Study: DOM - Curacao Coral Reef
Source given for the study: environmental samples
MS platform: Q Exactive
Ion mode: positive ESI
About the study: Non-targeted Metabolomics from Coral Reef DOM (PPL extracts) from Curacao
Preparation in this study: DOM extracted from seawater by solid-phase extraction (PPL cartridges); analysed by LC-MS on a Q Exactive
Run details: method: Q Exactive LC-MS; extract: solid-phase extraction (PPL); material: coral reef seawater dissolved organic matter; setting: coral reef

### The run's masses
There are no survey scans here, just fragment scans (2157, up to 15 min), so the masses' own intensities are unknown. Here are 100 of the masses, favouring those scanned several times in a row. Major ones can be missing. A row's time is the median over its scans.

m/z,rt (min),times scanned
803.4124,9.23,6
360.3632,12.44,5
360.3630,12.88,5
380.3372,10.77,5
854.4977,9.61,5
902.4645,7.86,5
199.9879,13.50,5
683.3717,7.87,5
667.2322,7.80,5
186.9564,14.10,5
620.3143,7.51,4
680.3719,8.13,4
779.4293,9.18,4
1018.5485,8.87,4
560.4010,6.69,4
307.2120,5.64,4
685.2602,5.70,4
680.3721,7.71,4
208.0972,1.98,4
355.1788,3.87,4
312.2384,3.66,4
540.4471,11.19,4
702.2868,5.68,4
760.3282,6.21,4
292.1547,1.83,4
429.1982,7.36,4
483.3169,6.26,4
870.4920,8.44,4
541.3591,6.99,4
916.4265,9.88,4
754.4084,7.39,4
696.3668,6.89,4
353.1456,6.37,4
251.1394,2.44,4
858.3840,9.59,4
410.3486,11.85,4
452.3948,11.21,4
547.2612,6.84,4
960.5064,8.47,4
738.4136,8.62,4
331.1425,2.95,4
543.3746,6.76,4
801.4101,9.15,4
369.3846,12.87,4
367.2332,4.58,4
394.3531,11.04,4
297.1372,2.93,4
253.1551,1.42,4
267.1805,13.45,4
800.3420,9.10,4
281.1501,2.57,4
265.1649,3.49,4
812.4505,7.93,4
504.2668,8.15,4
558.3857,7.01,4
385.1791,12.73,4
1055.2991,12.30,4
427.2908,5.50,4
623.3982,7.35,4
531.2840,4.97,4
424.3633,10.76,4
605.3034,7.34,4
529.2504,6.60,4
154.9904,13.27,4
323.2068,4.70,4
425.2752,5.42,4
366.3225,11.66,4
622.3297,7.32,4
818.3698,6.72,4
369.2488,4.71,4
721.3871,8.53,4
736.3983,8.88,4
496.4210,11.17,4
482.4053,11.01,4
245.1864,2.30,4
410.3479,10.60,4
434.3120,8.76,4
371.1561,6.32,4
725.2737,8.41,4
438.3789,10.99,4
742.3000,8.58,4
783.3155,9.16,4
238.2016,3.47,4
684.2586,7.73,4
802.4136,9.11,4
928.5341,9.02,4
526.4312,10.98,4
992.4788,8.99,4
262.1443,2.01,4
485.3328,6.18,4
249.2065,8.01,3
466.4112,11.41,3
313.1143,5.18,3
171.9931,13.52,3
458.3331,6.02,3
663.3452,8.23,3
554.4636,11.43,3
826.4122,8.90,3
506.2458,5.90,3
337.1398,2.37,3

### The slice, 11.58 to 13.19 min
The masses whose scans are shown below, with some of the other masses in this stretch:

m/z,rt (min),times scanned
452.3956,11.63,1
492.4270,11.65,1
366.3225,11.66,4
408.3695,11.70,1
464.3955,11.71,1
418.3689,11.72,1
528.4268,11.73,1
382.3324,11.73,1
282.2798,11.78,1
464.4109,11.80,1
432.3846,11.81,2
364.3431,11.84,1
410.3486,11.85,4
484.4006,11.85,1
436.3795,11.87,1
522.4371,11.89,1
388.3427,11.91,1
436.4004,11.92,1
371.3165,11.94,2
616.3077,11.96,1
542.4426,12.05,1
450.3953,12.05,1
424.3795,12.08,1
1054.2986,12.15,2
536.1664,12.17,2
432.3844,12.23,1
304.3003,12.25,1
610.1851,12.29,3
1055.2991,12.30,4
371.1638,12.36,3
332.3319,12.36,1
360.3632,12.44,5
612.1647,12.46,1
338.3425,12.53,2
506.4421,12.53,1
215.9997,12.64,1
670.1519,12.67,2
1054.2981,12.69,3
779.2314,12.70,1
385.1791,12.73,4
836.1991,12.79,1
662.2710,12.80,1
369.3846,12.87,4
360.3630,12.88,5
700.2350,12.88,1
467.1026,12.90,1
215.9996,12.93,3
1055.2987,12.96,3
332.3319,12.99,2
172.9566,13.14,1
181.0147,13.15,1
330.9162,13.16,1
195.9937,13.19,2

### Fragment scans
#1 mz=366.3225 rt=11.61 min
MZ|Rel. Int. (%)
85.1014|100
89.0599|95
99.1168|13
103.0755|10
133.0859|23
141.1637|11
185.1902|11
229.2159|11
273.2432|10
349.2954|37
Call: C19H44NO5+; most likely C19H40O5 as [M+NH4]+. No structure assigned. Likely class: Organooxygen compounds.
Peaks:
  349.2954 = C19H41O5+
  273.2432 = C16H33O3+
  185.1902 = C12H25O+
  141.1637 = C10H21+
  103.0755 = C5H11O2+
  99.1168 = C7H15+
  85.1014 = C6H13+

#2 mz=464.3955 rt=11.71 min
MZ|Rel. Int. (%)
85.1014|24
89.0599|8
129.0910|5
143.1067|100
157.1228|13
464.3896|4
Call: C25H54NO6+; most likely C25H50O6 as [M+NH4]+. No structure assigned. Likely class: Fatty Acyls.
Peaks:
  464.3896 = C25H54NO6+ precursor
  157.1228 = C9H17O2+
  143.1067 = C8H15O2+
  129.0910 = C7H13O2+
  85.1014 = C6H13+

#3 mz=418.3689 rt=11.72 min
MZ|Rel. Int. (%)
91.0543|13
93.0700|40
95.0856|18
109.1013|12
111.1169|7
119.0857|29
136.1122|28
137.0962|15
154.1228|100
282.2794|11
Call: Tentative composition C27H48NO2+.
Peaks:
  282.2794 = C18H36NO+
  154.1228 = C9H16NO+
  137.0962 = C9H13O+
  136.1122 = C9H14N+
  119.0857 = C9H11+
  111.1169 = C8H15+
  109.1013 = C8H13+
  95.0856 = C7H11+
  93.0700 = C7H9+
  91.0543 = C7H7+

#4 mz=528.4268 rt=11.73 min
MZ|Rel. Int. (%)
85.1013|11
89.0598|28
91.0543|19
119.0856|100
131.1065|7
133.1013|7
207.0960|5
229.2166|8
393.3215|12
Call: Tentative composition C30H58NO6+.
Peaks:
  393.3215 = C21H45O6+
  229.2166 = C14H29O2+
  133.1013 = C10H13+
  131.1065 = C7H15O2+
  119.0856 = C9H11+
  91.0543 = C7H7+
  85.1013 = C6H13+

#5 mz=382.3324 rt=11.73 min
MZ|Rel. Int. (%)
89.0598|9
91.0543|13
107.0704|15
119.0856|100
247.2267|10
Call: Tentative composition C23H44NO3+.
Peaks:
  247.2267 = C14H31O3+
  119.0856 = C9H11+
  107.0704 = C4H11O3+
  91.0543 = C7H7+

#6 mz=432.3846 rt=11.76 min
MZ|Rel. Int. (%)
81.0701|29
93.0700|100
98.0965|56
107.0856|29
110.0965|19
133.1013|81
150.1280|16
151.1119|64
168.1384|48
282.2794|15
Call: C28H50NO2+; most likely C28H49NO2 as [M+H]+. No structure assigned.
Peaks:
  282.2794 = C18H36NO+
  168.1384 = C10H18NO+
  151.1119 = C10H15O+
  150.1280 = C10H16N+
  133.1013 = C10H13+
  110.0965 = C7H12N+
  107.0856 = C8H11+
  98.0965 = C6H12N+
  93.0700 = C7H9+
  81.0701 = C6H9+

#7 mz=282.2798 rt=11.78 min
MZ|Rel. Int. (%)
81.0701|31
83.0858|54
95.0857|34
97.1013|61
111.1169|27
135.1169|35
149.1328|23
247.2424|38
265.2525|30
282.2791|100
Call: The ion is C18H36NO+. Likely class: Fatty Acyls.
Peaks:
  282.2791 = C18H36NO+ precursor
  265.2525 = C18H33O+
  247.2424 = C18H31+
  149.1328 = C11H17+
  135.1169 = C10H15+
  111.1169 = C8H15+
  97.1013 = C7H13+
  95.0857 = C7H11+
  83.0858 = C6H11+
  81.0701 = C6H9+

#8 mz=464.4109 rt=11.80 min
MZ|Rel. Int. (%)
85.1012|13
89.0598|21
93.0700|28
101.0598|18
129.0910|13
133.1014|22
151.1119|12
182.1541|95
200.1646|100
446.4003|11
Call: The ion is C29H54NO3+.
Peaks:
  446.4003 = C29H52NO2+
  200.1646 = C11H22NO2+
  182.1541 = C11H20NO+
  151.1119 = C10H15O+
  133.1014 = C10H13+
  129.0910 = C7H13O2+
  101.0598 = C5H9O2+
  93.0700 = C7H9+
  85.1012 = C6H13+

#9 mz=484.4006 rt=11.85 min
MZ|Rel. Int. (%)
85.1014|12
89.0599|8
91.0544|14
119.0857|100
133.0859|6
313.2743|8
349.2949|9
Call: The ion is C28H54NO5+. Likely class: Benzene and substituted derivatives.
Peaks:
  349.2949 = C19H41O5+
  313.2743 = C19H37O3+
  119.0857 = C9H11+
  91.0544 = C7H7+
  85.1014 = C6H13+

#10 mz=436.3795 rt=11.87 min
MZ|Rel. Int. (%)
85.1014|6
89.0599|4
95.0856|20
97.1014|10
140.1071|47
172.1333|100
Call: C27H50NO3+; most likely C27H49NO3 as [M+H]+. No structure assigned.
Peaks:
  172.1333 = C9H18NO2+
  140.1071 = C8H14NO+
  97.1014 = C7H13+
  95.0856 = C7H11+
  85.1014 = C6H13+

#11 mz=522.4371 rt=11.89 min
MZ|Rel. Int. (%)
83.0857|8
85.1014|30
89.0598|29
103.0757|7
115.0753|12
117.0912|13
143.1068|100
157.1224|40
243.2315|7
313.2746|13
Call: C28H60NO7+; most likely C28H56O7 as [M+NH4]+. No structure assigned.
Peaks:
  243.2315 = C15H31O2+
  157.1224 = C9H17O2+
  143.1068 = C8H15O2+
  117.0912 = C6H13O2+
  115.0753 = C6H11O2+
  103.0757 = C5H11O2+
  85.1014 = C6H13+
  83.0857 = C6H11+

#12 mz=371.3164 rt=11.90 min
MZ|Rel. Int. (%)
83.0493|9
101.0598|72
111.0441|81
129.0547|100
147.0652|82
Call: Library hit: Di(2-ethylhexyl) adipate; C22H42O4; [M+H]+; CCCCC(CC)COC(=O)CCCCC(=O)OCC(CC)CCCC. (Lipids and lipid-like molecules > Fatty Acyls).
Peaks:
  147.0652 = C6H11O4+
  129.0547 = C6H9O3+
  111.0441 = C6H7O2+
  101.0598 = C5H9O2+
  83.0493 = C5H7O+

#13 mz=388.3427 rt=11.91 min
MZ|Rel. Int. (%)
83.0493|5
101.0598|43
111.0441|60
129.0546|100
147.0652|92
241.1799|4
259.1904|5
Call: Appears at about the same time as scan 12, and together they fit one molecule, C22H42O4, as [M+H]+ there and [M+NH4]+ here. The ion is then C22H46NO4+.
Peaks:
  259.1904 = C14H27O4+
  147.0652 = C6H11O4+
  129.0546 = C6H9O3+
  111.0441 = C6H7O2+
  101.0598 = C5H9O2+
  83.0493 = C5H7O+

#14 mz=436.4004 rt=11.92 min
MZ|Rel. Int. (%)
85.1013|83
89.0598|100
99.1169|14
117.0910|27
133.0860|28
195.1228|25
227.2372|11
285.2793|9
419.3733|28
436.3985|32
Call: C24H54NO5+; most likely C24H50O5 as [M+NH4]+. No structure assigned. Likely class: Organooxygen compounds.
Candidates for C24H50O5 [M+NH4]+, with the chance of each:
  0.43 2-[2-[2-(2-hexadecoxyethoxy)ethoxy]ethoxy]ethanol, CCCCCCCCCCCCCCCCOCCOCCOCCOCCO
  0.08 CCCCCCCCCCCCOCC(C)OCC(C)OCC(C)OCC(C)O
  0.03 CCCCCCCCCCCCCCCOCC(C)OCCOCCOCCO (in silico)
  0.46 not listed
Peaks:
  436.3985 = C24H54NO5+ precursor
  419.3733 = C24H51O5+
  227.2372 = C15H31O+
  195.1228 = C8H19O5+
  117.0910 = C6H13O2+
  99.1169 = C7H15+
  85.1013 = C6H13+

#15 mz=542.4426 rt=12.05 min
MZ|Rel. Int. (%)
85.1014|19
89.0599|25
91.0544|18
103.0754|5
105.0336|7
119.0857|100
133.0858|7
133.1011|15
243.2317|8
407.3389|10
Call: Tentative composition C31H60NO6+.
Candidates for C31H56O6 [M+NH4]+, with the chance of each:
  0.38 CCCCC(C)C1CCC2C3C(OCCO)CC4CC(OCCO)CCC4(C)C3CC(OCCO)C12C
  0.62 not listed
Peaks:
  243.2317 = C15H31O2+
  133.1011 = C10H13+
  119.0857 = C9H11+
  105.0336 = C7H5O+
  103.0754 = C5H11O2+
  91.0544 = C7H7+
  85.1014 = C6H13+

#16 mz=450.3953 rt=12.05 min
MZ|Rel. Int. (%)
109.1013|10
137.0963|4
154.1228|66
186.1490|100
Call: The ion is C28H52NO3+. Likely class: Fatty Acyls.
Peaks:
  186.1490 = C10H20NO2+
  154.1228 = C9H16NO+
  137.0963 = C9H13O+
  109.1013 = C8H13+

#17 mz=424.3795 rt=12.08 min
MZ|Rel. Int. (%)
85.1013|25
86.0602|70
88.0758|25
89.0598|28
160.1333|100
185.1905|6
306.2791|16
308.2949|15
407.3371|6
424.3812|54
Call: C26H50NO3+; most likely C26H49NO3 as [M+H]+. No structure assigned.
Peaks:
  424.3812 = C26H50NO3+ precursor
  308.2949 = C20H38NO+
  306.2791 = C20H36NO+
  185.1905 = C12H25O+
  160.1333 = C8H18NO2+
  88.0758 = C4H10NO+
  86.0602 = C4H8NO+
  85.1013 = C6H13+

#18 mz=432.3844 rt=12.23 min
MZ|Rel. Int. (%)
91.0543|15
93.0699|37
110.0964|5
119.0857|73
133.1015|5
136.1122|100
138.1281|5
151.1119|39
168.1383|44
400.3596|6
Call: C28H50NO2+; most likely C28H49NO2 as [M+H]+. No structure assigned.
Peaks:
  168.1383 = C10H18NO+
  151.1119 = C10H15O+
  138.1281 = C9H16N+
  136.1122 = C9H14N+
  133.1015 = C10H13+
  119.0857 = C9H11+
  110.0964 = C7H12N+
  93.0699 = C7H9+
  91.0543 = C7H7+

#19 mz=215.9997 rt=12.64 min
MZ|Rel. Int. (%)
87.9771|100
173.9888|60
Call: Likely inorganic or metal-containing ion.

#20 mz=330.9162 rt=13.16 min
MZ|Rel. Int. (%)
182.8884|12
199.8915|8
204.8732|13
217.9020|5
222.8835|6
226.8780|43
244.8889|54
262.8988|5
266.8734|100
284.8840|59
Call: Likely inorganic or metal-containing ion.

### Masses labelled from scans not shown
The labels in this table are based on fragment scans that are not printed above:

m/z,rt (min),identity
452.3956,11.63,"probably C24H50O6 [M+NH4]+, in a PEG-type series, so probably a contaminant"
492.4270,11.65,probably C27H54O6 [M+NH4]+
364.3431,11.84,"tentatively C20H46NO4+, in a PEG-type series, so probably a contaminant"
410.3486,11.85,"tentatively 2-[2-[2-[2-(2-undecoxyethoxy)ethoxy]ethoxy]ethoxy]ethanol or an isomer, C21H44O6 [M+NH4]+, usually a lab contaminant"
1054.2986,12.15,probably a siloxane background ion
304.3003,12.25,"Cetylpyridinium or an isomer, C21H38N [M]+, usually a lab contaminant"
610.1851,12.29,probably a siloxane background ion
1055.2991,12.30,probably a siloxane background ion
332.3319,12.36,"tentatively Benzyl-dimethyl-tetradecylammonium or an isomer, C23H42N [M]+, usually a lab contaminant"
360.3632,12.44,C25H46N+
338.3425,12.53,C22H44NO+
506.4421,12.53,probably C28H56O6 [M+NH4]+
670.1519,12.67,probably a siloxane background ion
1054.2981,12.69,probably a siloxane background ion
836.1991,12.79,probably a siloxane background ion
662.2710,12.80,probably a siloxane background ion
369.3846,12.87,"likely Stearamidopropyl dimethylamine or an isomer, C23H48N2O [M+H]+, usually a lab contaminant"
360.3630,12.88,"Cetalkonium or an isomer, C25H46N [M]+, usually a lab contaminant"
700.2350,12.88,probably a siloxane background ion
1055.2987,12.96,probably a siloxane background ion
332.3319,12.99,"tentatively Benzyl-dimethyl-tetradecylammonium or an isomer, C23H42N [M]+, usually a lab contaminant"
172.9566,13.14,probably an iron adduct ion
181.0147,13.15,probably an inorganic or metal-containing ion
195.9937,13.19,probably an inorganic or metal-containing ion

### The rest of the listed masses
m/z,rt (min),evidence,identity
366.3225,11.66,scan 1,probably C19H40O5 [M+NH4]+
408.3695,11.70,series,"probably an ethoxylated polymer, in a series 44.026 Da apart in neutral mass"
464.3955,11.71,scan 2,"probably C25H50O6 [M+NH4]+, in a PEG-type series, so probably a contaminant"
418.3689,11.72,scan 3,tentatively C27H48NO2+
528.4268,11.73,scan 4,tentatively C30H58NO6+
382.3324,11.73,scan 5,tentatively C23H44NO3+
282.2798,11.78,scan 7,C18H36NO+
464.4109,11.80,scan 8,C29H54NO3+
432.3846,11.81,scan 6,probably C28H49NO2 [M+H]+
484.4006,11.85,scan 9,C28H54NO5+
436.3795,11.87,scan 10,probably C27H49NO3 [M+H]+
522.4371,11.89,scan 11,"probably C28H56O7 [M+NH4]+, in a PEG-type series, so probably a contaminant"
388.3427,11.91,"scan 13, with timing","probably [M+NH4]+ of the molecule that gives 371.3165 (putatively Di(2-ethylhexyl) adipate), usually a lab contaminant"
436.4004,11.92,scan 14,"probably C24H50O5 [M+NH4]+, in a PEG-type series, so probably a contaminant"
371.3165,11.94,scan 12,"putatively Di(2-ethylhexyl) adipate, C22H42O4 [M+H]+, usually a lab contaminant"
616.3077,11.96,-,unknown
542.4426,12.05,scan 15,tentatively C31H60NO6+
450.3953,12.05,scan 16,C28H52NO3+
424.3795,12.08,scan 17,probably C26H49NO3 [M+H]+
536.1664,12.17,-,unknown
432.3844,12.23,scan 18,probably C28H49NO2 [M+H]+
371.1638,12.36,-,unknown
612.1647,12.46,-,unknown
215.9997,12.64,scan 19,probably an inorganic or metal-containing ion
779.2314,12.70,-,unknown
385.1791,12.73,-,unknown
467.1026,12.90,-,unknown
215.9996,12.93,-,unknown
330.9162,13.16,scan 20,probably an inorganic or metal-containing ion

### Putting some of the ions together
- At 11.94 min, 2 masses probably come from one molecule, putatively Di(2-ethylhexyl) adipate (C22H42O4), usually a lab contaminant: 371.3165 [M+H]+ and 388.3427 [M+NH4]+.